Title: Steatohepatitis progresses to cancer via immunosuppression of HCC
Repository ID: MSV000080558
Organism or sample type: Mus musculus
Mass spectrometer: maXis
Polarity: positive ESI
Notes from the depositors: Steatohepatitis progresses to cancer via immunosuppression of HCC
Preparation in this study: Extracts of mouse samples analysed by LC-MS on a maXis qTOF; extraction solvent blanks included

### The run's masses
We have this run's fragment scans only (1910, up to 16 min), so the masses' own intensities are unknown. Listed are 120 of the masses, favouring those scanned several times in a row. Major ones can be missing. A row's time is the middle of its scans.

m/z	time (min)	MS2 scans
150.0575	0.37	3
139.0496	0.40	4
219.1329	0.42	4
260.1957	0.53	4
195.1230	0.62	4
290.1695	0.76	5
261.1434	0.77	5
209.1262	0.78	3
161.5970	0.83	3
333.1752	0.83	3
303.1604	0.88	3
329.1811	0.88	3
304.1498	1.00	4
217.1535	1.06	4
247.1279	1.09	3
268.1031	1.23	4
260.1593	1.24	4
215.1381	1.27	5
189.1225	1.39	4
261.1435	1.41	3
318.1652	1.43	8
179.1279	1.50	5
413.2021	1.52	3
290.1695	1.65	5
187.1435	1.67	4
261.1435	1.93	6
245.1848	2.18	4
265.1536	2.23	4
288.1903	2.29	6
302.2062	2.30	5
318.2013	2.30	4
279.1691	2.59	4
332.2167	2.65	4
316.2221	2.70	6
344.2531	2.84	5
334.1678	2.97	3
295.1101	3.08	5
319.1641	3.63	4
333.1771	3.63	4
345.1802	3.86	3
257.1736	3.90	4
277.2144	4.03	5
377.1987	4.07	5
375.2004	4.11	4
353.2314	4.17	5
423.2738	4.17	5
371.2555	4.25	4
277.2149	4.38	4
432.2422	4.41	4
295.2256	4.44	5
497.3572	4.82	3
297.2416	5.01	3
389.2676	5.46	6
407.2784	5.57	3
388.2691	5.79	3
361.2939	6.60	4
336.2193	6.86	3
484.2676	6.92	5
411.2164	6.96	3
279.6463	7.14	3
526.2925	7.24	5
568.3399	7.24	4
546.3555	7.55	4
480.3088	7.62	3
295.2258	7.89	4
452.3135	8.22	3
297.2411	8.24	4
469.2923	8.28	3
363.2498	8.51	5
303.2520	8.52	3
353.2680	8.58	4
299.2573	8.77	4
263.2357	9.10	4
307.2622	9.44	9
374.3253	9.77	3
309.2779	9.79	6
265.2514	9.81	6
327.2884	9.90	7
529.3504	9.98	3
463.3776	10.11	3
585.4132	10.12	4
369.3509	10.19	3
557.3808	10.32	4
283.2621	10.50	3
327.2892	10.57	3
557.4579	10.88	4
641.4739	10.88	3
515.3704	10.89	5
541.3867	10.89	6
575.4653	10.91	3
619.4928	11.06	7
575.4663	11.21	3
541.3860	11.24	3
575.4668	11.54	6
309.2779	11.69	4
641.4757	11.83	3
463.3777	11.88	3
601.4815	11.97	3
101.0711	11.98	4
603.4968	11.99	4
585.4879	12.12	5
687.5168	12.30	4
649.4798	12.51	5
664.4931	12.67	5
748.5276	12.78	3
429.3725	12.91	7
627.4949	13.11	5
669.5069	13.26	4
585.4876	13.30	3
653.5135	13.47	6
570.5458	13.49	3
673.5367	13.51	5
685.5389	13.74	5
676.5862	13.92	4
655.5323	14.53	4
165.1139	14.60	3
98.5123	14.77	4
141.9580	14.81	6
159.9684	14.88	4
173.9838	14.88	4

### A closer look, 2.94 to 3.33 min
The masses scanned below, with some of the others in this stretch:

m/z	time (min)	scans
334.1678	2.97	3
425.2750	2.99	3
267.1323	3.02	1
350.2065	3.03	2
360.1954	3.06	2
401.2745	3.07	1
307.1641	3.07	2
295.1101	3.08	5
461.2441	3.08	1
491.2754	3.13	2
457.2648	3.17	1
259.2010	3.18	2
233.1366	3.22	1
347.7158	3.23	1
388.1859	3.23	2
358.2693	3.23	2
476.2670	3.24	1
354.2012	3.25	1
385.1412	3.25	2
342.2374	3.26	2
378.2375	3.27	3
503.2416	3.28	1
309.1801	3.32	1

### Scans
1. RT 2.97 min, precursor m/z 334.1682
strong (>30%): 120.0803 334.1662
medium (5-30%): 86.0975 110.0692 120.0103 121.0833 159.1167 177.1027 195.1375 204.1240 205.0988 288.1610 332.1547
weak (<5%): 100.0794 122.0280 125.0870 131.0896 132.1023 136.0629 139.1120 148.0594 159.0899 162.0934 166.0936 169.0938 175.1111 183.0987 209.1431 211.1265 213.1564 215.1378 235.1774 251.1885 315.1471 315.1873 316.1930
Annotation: Ion C15H28NO5S+, likely [M+H]+ of C15H27NO5S; structure open. Likely class: Carboxylic acids and derivatives. This scan alone may not settle the call.
Chance of each structure for C15H27NO5S [M+H]+:
  CSCCC(NC(=O)CCCCCCCCC(=O)O)C(=O)O (in silico): 0.13
  other: 0.87

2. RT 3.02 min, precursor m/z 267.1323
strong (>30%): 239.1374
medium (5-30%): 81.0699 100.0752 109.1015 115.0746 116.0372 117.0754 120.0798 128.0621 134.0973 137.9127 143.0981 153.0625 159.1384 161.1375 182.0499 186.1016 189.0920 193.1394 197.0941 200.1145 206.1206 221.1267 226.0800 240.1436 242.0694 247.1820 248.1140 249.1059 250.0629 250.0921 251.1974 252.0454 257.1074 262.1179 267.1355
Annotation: Ion formula probably C11H20N2NaO4+. The call may need more than this one scan.

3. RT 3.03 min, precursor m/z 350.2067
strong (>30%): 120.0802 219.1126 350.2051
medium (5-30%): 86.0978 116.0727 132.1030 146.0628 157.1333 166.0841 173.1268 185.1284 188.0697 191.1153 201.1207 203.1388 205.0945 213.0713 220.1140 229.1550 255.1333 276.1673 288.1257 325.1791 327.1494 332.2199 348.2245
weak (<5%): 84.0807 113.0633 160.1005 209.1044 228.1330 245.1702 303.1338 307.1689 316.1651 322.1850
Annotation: Ion C18H28N3O4+, likely [M+H]+ of C18H27N3O4; structure open.
Chance of each structure for C18H27N3O4 [M+H]+:
  Phe-Ala-Leu, CC(C)CC(NC(=O)C(C)NC(=O)C(N)Cc1ccccc1)C(=O)O: 0.08
  Ala-Phe-Leu, CC(C)CC(NC(=O)C(Cc1ccccc1)NC(=O)C(C)N)C(=O)O: 0.08
  Phe-Ala-Ile, CCC(C)C(NC(=O)C(C)NC(=O)C(N)Cc1ccccc1)C(=O)O: 0.04
  Leu-Ala-Phe, CC(C)CC(N)C(=O)NC(C)C(=O)NC(Cc1ccccc1)C(=O)O: 0.03
  other: 0.77

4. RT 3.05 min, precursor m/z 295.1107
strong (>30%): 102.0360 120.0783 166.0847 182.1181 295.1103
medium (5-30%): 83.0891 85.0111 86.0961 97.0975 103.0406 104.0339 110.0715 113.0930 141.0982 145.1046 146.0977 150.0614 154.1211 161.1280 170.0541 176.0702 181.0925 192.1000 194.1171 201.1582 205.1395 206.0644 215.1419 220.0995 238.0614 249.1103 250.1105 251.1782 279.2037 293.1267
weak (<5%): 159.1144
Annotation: Ion C14H19N2O3S+, likely [M+H]+ of C14H18N2O3S; structure open. Likely class: Carboxylic acids and derivatives.
Chance of each structure for C14H18N2O3S [M+H]+:
  CC1NC(C(=O)NC(Cc2ccccc2)C(=O)O)CS1: 0.47
  other: 0.53

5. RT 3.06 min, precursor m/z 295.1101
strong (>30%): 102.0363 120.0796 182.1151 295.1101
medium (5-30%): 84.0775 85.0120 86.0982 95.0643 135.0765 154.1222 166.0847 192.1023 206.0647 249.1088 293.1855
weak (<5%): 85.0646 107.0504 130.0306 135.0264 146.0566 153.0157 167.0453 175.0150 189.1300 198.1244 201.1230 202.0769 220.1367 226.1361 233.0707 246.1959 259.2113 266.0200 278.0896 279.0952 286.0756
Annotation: Ion formula probably C14H19N2O3S+. This scan alone may not settle the call.

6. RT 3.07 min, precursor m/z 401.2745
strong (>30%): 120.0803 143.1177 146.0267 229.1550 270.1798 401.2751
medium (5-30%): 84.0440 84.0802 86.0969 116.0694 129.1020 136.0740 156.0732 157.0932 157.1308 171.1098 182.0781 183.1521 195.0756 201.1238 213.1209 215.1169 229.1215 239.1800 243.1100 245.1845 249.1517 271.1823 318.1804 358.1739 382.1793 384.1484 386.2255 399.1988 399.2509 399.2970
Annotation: Ion C19H37N4O5+, likely [M+H]+ of C19H36N4O5; structure open. This scan alone may not settle the call.

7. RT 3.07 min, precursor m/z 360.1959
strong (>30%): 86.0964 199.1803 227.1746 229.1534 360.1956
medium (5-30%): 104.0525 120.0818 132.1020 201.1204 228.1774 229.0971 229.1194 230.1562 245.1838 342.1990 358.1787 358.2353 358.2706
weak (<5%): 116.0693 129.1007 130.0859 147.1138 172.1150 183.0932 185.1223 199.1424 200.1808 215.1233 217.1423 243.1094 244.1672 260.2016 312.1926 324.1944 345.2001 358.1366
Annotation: Assigned ions: 229.1534 C11H21N2O3+, 227.1746 C12H23N2O2+. Ion C16H30N3O4S+, likely [M+H]+ of C16H29N3O4S; structure open.
Chance of each structure for C16H29N3O4S [M+H]+:
  Met-Pro-Ile, CCC(C)C(NC(=O)C1CCCN1C(=O)C(N)CCSC)C(=O)O: 0.16
  Met-Pro-Leu, CSCCC(N)C(=O)N1CCCC1C(=O)NC(CC(C)C)C(=O)O: 0.05
  other: 0.79

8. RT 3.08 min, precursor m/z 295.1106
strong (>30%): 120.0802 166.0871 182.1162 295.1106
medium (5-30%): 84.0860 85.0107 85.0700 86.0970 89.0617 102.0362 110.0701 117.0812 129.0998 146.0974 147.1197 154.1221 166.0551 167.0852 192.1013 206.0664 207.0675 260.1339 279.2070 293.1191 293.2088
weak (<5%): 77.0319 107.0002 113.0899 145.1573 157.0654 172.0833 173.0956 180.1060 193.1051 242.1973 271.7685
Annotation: Ion C14H19N2O3S+, likely [M+H]+ of C14H18N2O3S; structure open. Likely class: Carboxylic acids and derivatives.
Chance of each structure for C14H18N2O3S [M+H]+:
  CC1NC(C(=O)NC(Cc2ccccc2)C(=O)O)CS1: 0.47
  other: 0.53

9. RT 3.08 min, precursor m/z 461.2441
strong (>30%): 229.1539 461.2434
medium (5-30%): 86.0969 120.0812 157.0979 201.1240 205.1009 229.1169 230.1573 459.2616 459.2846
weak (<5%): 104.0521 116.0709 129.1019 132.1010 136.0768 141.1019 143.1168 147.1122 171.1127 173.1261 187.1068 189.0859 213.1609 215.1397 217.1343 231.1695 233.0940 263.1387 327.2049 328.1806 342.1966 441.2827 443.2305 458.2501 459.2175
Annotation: Ion C20H37N4O6S+, likely [M+H]+ of C20H36N4O6S; structure open. Likely class: Carboxylic acids and derivatives.
Chance of each structure for C20H36N4O6S [M+H]+:
  CCC(C)C(NC(=O)C1CCCN1C(=O)C(CCSC)NC(=O)C(N)C(C)O)C(=O)O (in silico): 0.13
  CSCCC(NC(=O)C(N)C(C)O)C(=O)N1CCCC1C(=O)NC(CC(C)C)C(=O)O (in silico): 0.06
  other: 0.81

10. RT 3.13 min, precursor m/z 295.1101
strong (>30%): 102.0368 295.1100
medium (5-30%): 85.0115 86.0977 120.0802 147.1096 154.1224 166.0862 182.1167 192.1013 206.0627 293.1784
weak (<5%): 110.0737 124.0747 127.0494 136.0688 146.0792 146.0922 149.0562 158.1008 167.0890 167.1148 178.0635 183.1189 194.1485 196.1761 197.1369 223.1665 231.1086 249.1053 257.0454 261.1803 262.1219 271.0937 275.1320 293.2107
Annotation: Ion C14H19N2O3S+, likely [M+H]+ of C14H18N2O3S; structure open. Likely class: Carboxylic acids and derivatives.
Chance of each structure for C14H18N2O3S [M+H]+:
  CC1NC(C(=O)NC(Cc2ccccc2)C(=O)O)CS1: 0.47
  other: 0.53

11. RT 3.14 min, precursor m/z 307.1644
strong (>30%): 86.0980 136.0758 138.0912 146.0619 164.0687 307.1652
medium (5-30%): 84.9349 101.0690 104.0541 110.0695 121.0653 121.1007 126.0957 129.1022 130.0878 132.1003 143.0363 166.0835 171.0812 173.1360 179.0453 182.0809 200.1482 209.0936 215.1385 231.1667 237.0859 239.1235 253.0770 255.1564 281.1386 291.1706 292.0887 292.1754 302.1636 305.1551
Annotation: Ion formula probably C16H23N2O4+.

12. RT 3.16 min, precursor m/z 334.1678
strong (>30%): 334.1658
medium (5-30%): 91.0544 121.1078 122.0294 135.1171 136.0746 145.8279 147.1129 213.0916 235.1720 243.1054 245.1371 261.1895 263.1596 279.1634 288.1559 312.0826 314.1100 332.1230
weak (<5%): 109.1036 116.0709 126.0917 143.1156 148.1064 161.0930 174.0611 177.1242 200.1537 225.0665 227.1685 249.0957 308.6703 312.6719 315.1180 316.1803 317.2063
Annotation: Ion formula probably C18H25ClN3O+.

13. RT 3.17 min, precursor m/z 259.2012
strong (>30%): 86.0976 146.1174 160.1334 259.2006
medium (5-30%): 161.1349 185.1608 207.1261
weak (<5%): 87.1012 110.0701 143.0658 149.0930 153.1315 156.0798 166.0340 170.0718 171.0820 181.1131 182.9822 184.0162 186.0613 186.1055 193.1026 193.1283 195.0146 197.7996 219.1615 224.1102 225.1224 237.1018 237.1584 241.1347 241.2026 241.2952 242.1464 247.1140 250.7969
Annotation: Ion C13H27N2O3+, likely [M+H]+ of C13H26N2O3; structure open. Likely class: Carboxylic acids and derivatives. This scan alone may not settle the call.

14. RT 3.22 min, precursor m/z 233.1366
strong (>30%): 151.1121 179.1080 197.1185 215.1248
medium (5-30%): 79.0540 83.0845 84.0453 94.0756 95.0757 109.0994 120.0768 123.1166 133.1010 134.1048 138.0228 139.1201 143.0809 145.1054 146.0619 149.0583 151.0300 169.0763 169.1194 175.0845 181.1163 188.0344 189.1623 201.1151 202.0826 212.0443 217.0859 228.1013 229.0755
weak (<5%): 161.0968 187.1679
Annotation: The ion is C11H21O5+. This scan alone may not settle the call.

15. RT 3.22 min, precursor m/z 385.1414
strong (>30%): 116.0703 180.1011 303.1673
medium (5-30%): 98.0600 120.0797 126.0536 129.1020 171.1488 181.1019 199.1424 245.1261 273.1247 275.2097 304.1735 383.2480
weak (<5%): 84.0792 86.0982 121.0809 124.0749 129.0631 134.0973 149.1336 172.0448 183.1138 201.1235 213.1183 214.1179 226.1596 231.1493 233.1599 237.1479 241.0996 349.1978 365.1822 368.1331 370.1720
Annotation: Ion formula probably C17H25N2O6S+. This scan alone may not settle the call.

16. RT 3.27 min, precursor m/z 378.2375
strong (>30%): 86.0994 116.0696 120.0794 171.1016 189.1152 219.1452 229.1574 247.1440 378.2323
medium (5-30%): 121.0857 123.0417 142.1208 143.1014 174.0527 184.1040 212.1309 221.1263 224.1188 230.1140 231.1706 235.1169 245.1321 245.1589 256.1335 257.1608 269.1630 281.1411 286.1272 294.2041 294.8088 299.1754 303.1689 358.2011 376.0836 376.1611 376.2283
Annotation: Fragment formulas: 247.1440 C14H19N2O2+, 229.1574 C16H21O+, 120.0794 C8H10N+, 116.0696 C5H10NO2+. Ion formula probably C20H32N3O4+.

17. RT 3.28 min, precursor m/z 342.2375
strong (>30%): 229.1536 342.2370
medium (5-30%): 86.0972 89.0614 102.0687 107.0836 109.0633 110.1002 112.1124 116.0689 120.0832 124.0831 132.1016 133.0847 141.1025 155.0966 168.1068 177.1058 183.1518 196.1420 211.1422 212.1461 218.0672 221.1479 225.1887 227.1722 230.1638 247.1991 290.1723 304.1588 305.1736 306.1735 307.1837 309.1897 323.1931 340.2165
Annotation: Fragments: 229.1536 C11H21N2O3+, 112.1124 C7H14N+, 86.0972 C5H12N+. [M+H]+ of C17H31N3O4; a weak lead is diprotin A, CCC(C)C(N)C(=O)N1CCCC1C(=O)NC(C(=O)O)C(C)CC or something close to it.
Chance of each structure for C17H31N3O4 [M+H]+:
  diprotin A, CCC(C)C(N)C(=O)N1CCCC1C(=O)NC(C(=O)O)C(C)CC: 0.32
  Leu-Pro-Ile, CCC(C)C(NC(=O)C1CCCN1C(=O)C(N)CC(C)C)C(=O)O: 0.07
  Ile-Pro-Leu, CCC(C)C(N)C(=O)N1CCCC1C(=O)NC(CC(C)C)C(=O)O: 0.04
  CCC(C)C(N)C(=O)N1CCC(C(=O)NC(C(=O)O)C(C)C)CC1: 0.04
  other: 0.53

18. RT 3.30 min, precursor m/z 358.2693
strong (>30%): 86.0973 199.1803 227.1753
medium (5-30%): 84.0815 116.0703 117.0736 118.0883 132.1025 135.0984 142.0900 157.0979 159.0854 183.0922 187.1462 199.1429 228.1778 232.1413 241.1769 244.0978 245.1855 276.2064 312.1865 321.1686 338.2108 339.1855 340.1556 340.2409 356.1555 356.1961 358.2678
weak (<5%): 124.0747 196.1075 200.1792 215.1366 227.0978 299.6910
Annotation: Ion C18H36N3O4+, likely [M+H]+ of C18H35N3O4; structure open.
Chance of each structure for C18H35N3O4 [M+H]+:
  Leu-leu-leu, CC(C)CC(N)C(=O)NC(CC(C)C)C(=O)NC(CC(C)C)C(=O)O: 0.14
  Ile-Ile-Ile, CCC(C)C(N)C(=O)NC(C(=O)NC(C(=O)O)C(C)CC)C(C)CC: 0.04
  Ile-Leu-Leu, CCC(C)C(N)C(=O)NC(CC(C)C)C(=O)NC(CC(C)C)C(=O)O: 0.03
  Leu-Ile-Leu, CCC(C)C(NC(=O)C(N)CC(C)C)C(=O)NC(CC(C)C)C(=O)O: 0.03
  other: 0.76

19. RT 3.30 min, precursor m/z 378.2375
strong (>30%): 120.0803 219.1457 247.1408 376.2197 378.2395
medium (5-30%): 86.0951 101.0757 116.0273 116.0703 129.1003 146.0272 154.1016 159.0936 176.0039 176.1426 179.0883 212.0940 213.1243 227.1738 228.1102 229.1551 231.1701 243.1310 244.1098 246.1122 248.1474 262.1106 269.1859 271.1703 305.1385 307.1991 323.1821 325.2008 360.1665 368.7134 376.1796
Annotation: Peaks explained: 229.1551 C11H21N2O3+, 120.0803 C8H10N+, 116.0703 C5H10NO2+, 86.0951 C5H12N+. The ion is C20H32N3O4+.

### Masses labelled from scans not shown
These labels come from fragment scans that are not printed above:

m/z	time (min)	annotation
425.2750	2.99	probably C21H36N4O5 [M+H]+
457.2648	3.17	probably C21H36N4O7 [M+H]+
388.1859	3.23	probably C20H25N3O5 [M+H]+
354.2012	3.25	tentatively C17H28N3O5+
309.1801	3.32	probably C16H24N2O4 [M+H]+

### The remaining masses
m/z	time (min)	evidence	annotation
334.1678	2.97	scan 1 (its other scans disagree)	probably C15H27NO5S [M+H]+
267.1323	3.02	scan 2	tentatively C11H20N2NaO4+
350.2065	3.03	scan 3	probably C18H27N3O4 [M+H]+
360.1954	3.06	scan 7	probably C16H29N3O4S [M+H]+
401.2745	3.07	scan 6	probably C19H36N4O5 [M+H]+
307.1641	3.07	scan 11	tentatively C16H23N2O4+
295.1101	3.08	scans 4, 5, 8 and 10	probably C14H18N2O3S [M+H]+
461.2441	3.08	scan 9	probably C20H36N4O6S [M+H]+
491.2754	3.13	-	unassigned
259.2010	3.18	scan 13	probably C13H26N2O3 [M+H]+
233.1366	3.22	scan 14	probably C11H21O5+
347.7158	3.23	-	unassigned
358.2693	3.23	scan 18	probably C18H35N3O4 [M+H]+
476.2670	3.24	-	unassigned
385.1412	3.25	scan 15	tentatively C17H25N2O6S+
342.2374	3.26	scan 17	tentatively diprotin A or an isomer, C17H31N3O4 [M+H]+
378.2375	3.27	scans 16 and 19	tentatively C20H32N3O4+
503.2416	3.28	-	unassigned